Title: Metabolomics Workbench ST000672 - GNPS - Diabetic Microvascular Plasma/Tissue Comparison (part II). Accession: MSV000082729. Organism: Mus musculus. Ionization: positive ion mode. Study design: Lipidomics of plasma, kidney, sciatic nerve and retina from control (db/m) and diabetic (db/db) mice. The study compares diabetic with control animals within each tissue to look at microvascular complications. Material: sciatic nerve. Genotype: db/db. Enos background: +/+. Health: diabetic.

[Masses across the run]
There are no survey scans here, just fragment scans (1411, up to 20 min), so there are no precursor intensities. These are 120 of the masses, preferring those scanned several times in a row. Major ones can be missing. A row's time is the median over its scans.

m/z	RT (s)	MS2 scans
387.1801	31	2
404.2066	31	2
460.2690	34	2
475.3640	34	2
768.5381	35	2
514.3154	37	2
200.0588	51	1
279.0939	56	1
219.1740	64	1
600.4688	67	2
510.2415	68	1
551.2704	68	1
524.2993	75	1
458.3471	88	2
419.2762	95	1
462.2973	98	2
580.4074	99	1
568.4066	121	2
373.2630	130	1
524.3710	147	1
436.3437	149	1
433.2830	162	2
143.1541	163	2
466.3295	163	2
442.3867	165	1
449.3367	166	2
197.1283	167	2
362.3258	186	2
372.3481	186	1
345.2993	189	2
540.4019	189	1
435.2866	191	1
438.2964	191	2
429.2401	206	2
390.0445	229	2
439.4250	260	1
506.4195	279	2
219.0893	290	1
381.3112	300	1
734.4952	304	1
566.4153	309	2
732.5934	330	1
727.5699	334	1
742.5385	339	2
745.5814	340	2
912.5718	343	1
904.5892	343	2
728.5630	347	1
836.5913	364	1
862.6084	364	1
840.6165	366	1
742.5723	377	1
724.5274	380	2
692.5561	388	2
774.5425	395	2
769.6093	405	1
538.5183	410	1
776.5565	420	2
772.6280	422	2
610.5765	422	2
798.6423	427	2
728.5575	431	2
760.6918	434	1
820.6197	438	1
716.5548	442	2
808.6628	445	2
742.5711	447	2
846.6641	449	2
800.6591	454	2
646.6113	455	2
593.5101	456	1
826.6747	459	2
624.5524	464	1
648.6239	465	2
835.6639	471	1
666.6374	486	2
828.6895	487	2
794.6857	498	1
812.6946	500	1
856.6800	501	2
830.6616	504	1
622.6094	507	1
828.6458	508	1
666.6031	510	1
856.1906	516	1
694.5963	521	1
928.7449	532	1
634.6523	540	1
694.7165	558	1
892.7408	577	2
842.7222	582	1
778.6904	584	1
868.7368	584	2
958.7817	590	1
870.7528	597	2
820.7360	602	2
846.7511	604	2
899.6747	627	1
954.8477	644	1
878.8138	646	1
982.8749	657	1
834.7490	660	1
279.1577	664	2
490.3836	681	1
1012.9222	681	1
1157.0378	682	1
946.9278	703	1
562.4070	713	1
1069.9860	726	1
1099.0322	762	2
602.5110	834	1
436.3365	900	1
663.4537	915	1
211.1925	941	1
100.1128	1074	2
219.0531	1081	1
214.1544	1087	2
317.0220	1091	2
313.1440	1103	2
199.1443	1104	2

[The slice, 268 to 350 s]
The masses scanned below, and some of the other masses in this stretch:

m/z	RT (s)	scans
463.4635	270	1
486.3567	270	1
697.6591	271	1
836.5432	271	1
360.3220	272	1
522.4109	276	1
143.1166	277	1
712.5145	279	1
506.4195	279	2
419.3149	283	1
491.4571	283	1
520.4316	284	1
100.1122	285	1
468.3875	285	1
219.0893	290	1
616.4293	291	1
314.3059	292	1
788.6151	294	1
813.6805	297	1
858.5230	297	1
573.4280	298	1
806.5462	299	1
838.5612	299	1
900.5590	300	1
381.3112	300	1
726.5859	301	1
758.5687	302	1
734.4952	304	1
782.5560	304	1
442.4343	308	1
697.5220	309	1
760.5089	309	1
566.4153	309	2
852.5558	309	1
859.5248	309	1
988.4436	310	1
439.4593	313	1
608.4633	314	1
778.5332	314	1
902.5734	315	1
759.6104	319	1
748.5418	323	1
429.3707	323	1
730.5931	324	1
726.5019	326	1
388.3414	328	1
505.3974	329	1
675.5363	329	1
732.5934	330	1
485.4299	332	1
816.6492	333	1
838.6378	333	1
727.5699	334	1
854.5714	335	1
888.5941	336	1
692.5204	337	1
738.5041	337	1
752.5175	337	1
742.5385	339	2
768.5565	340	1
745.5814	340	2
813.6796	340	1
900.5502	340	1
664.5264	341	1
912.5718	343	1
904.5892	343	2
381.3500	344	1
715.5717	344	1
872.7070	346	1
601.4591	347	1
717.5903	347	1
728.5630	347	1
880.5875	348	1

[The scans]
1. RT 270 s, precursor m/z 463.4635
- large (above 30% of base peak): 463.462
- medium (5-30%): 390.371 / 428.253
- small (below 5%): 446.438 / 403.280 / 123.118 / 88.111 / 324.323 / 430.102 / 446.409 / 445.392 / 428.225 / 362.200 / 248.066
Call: Losses from the precursor: NH3 to 446.438. Fragments with one fitting formula: 88.111 C5H14N+.

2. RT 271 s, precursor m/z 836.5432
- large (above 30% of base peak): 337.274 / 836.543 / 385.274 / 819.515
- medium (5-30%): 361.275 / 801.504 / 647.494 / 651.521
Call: C46H79NO10P+; most likely C46H75O10P as [M+NH4]+. No structure assigned. Class: Glycerophospholipids.
Assigned peaks:
  337.274 C21H37O3+
  361.275 C23H37O3+
  651.521 C39H71O7+ (C7H8NO3P lost)
  801.504 C46H74O9P+ (H2O + NH3 lost)
  819.515 C46H76O10P+ (NH3 lost)
  836.543 C46H79NO10P+ (precursor)

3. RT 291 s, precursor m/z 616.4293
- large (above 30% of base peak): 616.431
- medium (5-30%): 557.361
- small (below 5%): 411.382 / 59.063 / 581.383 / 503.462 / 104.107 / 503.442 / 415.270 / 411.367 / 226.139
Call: Ion formula probably C31H64NNaO7P+. This ion alone may not settle the call.
Assigned peaks:
  104.107 C5H14NO+
  411.382 C26H51O3+
  503.462 C30H64O3P+ (CNNaO4 lost)
  557.361 C28H55NaO7P+ (C3H9N lost)
  616.431 C31H64NNaO7P+ (precursor)

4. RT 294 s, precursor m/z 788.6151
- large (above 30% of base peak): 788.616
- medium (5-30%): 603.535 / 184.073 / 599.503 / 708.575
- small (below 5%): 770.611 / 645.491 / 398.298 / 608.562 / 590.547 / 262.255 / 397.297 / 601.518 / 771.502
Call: [M+H]+ of PC 36:1, C44H86NO8P (rule-based lipid annotation).
Assigned peaks:
  184.073 C5H15NO4P+
  262.255 C18H32N+
  603.535 C39H71O4+
  608.562 C38H74NO4+ (C6H13O4P lost)
  645.491 C36H70O7P+ (C8H17NO lost)
  770.611 C44H85NO7P+ (H2O lost)
  788.616 C44H87NO8P+ (precursor)

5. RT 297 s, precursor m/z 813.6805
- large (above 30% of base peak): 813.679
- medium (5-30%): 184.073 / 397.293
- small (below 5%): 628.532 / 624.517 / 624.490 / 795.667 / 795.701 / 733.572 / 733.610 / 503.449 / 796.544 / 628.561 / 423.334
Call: Lipid: SM 42:2;O2 (C47H93N2O6P, [M+H]+).
Assigned peaks:
  184.073 C5H15NO4P+
  503.449 C33H59O3+
  624.517 C37H71NO4P+ (C10H23NO2 lost)
  813.679 C47H94N2O6P+ (precursor)

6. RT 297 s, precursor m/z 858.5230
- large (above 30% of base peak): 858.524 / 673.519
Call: Fragments are those of a phosphatidylserine. Mass fits PS 42:9, C48H76NO10P, as [M+H]+. Only the total of carbons and double bonds is known.

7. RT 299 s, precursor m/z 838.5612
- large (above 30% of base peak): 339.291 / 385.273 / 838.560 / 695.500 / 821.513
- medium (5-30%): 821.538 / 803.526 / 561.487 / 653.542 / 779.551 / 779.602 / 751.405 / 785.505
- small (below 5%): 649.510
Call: Ion formula probably C46H81NO10P+.
Assigned peaks:
  339.291 C21H39O3+
  561.487 C36H65O4+
  695.500 C40H72O7P+ (C6H9NO3 lost)
  803.526 C46H76O9P+ (H2O + NH3 lost)
  821.538 C46H78O10P+ (NH3 lost)
  838.560 C46H81NO10P+ (precursor)

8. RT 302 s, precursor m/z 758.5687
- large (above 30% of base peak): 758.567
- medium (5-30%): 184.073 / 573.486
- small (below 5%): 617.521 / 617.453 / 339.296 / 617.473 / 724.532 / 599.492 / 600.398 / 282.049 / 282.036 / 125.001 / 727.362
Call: Lipid: PC 34:2 (C42H80NO8P, [M+H]+).
Assigned peaks:
  184.073 C5H15NO4P+
  573.486 C37H65O4+
  617.453 C34H66O7P+ (C8H15NO lost)
  724.532 C41H75NO7P+
  758.567 C42H81NO8P+ (precursor)

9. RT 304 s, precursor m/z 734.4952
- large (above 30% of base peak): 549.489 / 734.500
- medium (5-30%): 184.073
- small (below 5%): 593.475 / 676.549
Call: Level 3: PS 32:1 | C38H72NO10P | [M+H]+. Sum composition; the individual chains are not resolved.
Assigned peaks:
  549.489 C35H65O4+ (C3H8NO6P lost)
  734.500 C38H73NO10P+ (precursor)

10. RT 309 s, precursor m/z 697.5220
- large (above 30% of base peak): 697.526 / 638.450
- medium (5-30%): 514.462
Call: [M+Na]+ of SM 32:1;O2, C37H75N2O6P.
Assigned peaks:
  638.450 C34H66NNaO6P+ (C3H9N lost)
  697.526 C37H75N2NaO6P+ (precursor)

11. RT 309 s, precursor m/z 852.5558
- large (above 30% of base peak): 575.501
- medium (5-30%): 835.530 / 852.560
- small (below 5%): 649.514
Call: Level 3: PI 34:2 | C43H79O13P | [M+NH4]+. Sum composition; the individual chains are not resolved.
Assigned peaks:
  575.501 C37H67O4+
  835.530 C43H80O13P+ (NH3 lost)
  852.560 C43H83NO13P+ (precursor)

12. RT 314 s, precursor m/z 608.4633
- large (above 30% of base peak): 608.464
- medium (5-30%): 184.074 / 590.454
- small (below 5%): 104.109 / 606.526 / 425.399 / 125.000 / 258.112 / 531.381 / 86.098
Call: LPC 24:0, C32H66NO7P, [M+H]+; lysophosphatidylcholine by its class-specific fragments. The spectrum gives chain length, not branching or attachment site.
Assigned peaks:
  125.000 C2H6O4P+
  184.074 C5H15NO4P+
  425.399 C27H53O3+ (C5H14NO4P lost)
  590.454 C32H65NO6P+ (H2O lost)
  608.464 C32H67NO7P+ (precursor)

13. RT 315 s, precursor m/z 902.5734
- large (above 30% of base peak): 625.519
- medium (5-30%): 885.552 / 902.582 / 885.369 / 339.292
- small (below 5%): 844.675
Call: PI 38:5, C47H81O13P, [M+NH4]+; phosphatidylinositol by its class-specific fragments. Sum composition; the individual chains are not resolved.
Assigned peaks:
  339.292 C21H39O3+
  885.552 C47H82O13P+ (NH3 lost)
  902.582 C47H85NO13P+ (precursor)

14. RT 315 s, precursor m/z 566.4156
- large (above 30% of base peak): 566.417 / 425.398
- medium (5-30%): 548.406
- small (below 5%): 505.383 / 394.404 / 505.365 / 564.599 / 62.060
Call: LPE 24:0, C29H60NO7P, [M+H]+; lysophosphatidylethanolamine by its class-specific fragments.
Assigned peaks:
  394.404 C26H52NO+ (C3H9O6P lost)
  425.398 C27H53O3+ (C2H8NO4P lost)
  505.365 C27H54O6P+ (C2H7NO lost)
  548.406 C29H59NO6P+ (H2O lost)
  566.417 C29H61NO7P+ (precursor)

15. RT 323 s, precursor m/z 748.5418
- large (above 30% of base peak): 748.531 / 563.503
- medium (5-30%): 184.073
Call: A weak lead: PS O-34:1, C40H78NO9P, [M+H]+. This scan alone may not settle the call.
Assigned peaks:
  184.073 C5H15NO4P+
  563.503 C36H67O4+ (C4H12NO5P lost)

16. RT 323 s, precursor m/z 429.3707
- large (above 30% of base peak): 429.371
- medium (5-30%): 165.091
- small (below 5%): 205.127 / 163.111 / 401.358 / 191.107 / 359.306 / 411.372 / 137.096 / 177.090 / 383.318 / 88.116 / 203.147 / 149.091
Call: Composition C29H49O2+; not identified further.
Assigned peaks:
  137.096 C9H13O+
  163.111 C11H15O+
  165.091 C10H13O2+
  191.107 C12H15O2+
  429.371 C29H49O2+ (precursor)

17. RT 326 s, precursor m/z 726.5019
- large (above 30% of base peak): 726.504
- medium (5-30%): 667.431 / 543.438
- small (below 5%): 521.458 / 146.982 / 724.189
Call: [M+Na]+ of PC 30:1, C38H74NO8P.
Assigned peaks:
  146.982 C2H5NaO4P+
  543.438 C33H60NaO4+ (C5H14NO4P lost)
  667.431 C35H65NaO8P+ (C3H9N lost)
  726.504 C38H74NNaO8P+ (precursor)

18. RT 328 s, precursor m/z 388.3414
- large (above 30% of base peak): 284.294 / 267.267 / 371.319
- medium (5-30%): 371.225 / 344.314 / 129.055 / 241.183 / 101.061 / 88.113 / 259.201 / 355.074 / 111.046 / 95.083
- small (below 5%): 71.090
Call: Fragments with one fitting formula: 129.055 C6H9O3+, 101.061 C5H9O2+, 88.113 C5H14N+.

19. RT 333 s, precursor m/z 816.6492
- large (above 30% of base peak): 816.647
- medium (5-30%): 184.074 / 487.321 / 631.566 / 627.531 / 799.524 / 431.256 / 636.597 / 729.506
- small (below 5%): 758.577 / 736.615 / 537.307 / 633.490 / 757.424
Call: PC 38:1, C46H90NO8P, [M+H]+; phosphatidylcholine by its class-specific fragments. Only the total of carbons and double bonds is known.
Assigned peaks:
  184.074 C5H15NO4P+
  431.256 C22H40O6P+
  487.321 C26H48O6P+
  631.566 C41H75O4+
  633.490 C35H70O7P+ (C11H21NO lost)
  636.597 C40H78NO4+ (C6H13O4P lost)
  816.647 C46H91NO8P+ (precursor)

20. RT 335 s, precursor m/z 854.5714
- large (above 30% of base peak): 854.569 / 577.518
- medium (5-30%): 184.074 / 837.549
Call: Level 3: PI 34:1 | C43H81O13P | [M+NH4]+. Sum composition; the individual chains are not resolved.
Assigned peaks:
  577.518 C37H69O4+
  837.549 C43H82O13P+ (NH3 lost)
  854.569 C43H85NO13P+ (precursor)

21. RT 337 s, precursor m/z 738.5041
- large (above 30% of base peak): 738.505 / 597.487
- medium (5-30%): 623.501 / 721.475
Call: Fragments are those of a phosphatidylethanolamine. Mass fits PE 36:5, C41H72NO8P, as [M+H]+.

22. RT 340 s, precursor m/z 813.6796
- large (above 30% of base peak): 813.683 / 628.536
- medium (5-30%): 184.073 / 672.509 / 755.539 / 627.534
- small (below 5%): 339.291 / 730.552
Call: Ion formula probably C47H94N2O6P+.

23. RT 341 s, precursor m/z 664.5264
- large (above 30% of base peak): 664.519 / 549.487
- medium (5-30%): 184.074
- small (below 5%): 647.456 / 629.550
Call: Formula candidates: C36H75NO7P+, score 0.32; C43H70NO4+, score 0.11.

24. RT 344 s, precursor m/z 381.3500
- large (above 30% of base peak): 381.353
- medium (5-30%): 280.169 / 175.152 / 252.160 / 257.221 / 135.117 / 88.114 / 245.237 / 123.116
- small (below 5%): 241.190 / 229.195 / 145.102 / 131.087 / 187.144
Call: Fragments with one fitting formula: 145.102 C11H13+, 135.117 C10H15+, 123.116 C9H15+.

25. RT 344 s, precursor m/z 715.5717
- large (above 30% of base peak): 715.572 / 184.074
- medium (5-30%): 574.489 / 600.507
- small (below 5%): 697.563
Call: Fragments are those of a sphingomyelin. Mass fits SM 35:2;O2, C40H79N2O6P, as [M+H]+.
Assigned peaks:
  184.074 C5H15NO4P+
  697.563 C40H78N2O5P+ (H2O lost)
  715.572 C40H80N2O6P+ (precursor)

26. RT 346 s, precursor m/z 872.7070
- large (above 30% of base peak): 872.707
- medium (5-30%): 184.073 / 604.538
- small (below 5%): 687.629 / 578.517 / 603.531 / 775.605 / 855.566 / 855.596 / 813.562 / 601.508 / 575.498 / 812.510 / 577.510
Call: [M+H]+ of PC 42:1, C50H98NO8P (rule-based lipid annotation). Only the total of carbons and double bonds is known.
Assigned peaks:
  184.073 C5H15NO4P+
  578.517 C36H68NO4+
  687.629 C45H83O4+
  872.707 C50H99NO8P+ (precursor)

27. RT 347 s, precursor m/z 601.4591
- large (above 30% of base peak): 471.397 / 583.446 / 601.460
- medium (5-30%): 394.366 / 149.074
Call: C33H65N2O5S+; most likely C33H64N2O5S as [M+H]+. No structure assigned. Class: Fatty Acyls.
Possible structures for C33H64N2O5S [M+H]+ (probability):
  CCCCCCCCCCCCCCCCCCCCCC(=O)SCCNC(=O)CCNC(=O)C(O)C(C)(C)CO (in silico) (0.19)
  other (0.81)
Assigned peaks:
  149.074 C5H13N2OS+
  601.460 C33H65N2O5S+ (precursor)

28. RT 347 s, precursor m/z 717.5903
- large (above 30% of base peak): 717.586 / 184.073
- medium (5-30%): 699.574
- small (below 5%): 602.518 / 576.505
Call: Fragments are those of a sphingomyelin. Mass fits SM 35:1;O2, C40H81N2O6P, as [M+H]+.
Assigned peaks:
  184.073 C5H15NO4P+
  717.586 C40H82N2O6P+ (precursor)

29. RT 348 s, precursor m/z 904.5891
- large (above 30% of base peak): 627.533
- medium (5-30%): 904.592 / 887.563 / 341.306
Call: [M+NH4]+ of PI 38:4, C47H83O13P (rule-based lipid annotation).
Assigned peaks:
  341.306 C21H41O3+
  627.533 C41H71O4+
  887.563 C47H84O13P+ (NH3 lost)
  904.592 C47H87NO13P+ (precursor)

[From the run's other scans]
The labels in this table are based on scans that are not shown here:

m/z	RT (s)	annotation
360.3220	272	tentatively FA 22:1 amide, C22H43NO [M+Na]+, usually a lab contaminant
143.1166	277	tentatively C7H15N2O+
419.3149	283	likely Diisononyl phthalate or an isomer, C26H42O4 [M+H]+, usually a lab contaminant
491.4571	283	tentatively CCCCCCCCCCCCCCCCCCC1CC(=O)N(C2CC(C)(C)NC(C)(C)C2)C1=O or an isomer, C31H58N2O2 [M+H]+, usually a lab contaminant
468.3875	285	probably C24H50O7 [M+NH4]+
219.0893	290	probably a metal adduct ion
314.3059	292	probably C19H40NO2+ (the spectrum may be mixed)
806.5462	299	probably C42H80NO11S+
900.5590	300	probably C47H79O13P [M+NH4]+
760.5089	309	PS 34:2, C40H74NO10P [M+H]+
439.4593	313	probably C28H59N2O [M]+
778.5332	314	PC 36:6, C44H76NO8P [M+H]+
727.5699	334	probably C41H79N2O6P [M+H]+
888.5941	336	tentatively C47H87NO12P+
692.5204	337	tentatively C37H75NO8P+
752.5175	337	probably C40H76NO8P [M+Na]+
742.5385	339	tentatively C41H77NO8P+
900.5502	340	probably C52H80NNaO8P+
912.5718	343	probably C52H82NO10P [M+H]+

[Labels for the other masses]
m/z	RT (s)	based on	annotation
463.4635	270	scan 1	not assigned
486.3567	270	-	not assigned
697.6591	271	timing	probably [2M+Na]+ of the molecule that gives 360.3220 (tentatively FA 22:1 amide), usually a lab contaminant
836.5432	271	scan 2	probably C46H75O10P [M+NH4]+
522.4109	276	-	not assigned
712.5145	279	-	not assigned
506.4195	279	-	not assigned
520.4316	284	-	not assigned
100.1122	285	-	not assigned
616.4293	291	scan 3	tentatively C31H64NNaO7P+
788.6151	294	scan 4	PC 36:1, C44H86NO8P [M+H]+
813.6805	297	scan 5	SM 42:2;O2, C47H93N2O6P [M+H]+
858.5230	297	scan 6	PS 42:9, C48H76NO10P [M+H]+
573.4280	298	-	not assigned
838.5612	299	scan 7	tentatively C46H81NO10P+
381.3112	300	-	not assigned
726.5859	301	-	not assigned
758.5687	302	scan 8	PC 34:2, C42H80NO8P [M+H]+
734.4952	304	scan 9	PS 32:1, C38H72NO10P [M+H]+
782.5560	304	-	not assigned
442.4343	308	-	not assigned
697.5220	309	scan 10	SM 32:1;O2, C37H75N2O6P [M+Na]+
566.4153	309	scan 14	LPE 24:0, C29H60NO7P [M+H]+
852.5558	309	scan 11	PI 34:2, C43H79O13P [M+NH4]+
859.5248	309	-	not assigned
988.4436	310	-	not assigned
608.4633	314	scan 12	LPC 24:0, C32H66NO7P [M+H]+
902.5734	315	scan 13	PI 38:5, C47H81O13P [M+NH4]+
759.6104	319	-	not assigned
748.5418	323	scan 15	tentatively PS O-34:1, C40H78NO9P [M+H]+
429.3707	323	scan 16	C29H49O2+
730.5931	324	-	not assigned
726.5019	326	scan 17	PC 30:1, C38H74NO8P [M+Na]+
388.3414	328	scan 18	not assigned
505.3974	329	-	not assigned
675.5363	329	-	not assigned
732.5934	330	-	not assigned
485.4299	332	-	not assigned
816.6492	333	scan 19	PC 38:1, C46H90NO8P [M+H]+
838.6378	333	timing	probably [M+Na]+ of the molecule that gives 816.6492 (PC 38:1)
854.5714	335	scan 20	PI 34:1, C43H81O13P [M+NH4]+
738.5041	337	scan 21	PE 36:5, C41H72NO8P [M+H]+
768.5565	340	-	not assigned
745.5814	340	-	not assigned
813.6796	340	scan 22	tentatively C47H94N2O6P+
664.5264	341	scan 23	not assigned
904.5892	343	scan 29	PI 38:4, C47H83O13P [M+NH4]+
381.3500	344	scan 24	not assigned
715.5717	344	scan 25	SM 35:2;O2, C40H79N2O6P [M+H]+
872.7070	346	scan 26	PC 42:1, C50H98NO8P [M+H]+
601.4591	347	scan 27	probably C33H64N2O5S [M+H]+
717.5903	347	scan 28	SM 35:1;O2, C40H81N2O6P [M+H]+
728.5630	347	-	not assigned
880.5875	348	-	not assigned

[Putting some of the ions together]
- At 272 s, 2 masses probably come from one molecule, tentatively FA 22:1 amide (C22H43NO), usually a lab contaminant: 360.3220 [M+Na]+ and 697.6591 [2M+Na]+.
- At 333 s, 2 masses probably come from one molecule, PC 38:1 (C46H90NO8P): 816.6492 [M+H]+ and 838.6378 [M+Na]+.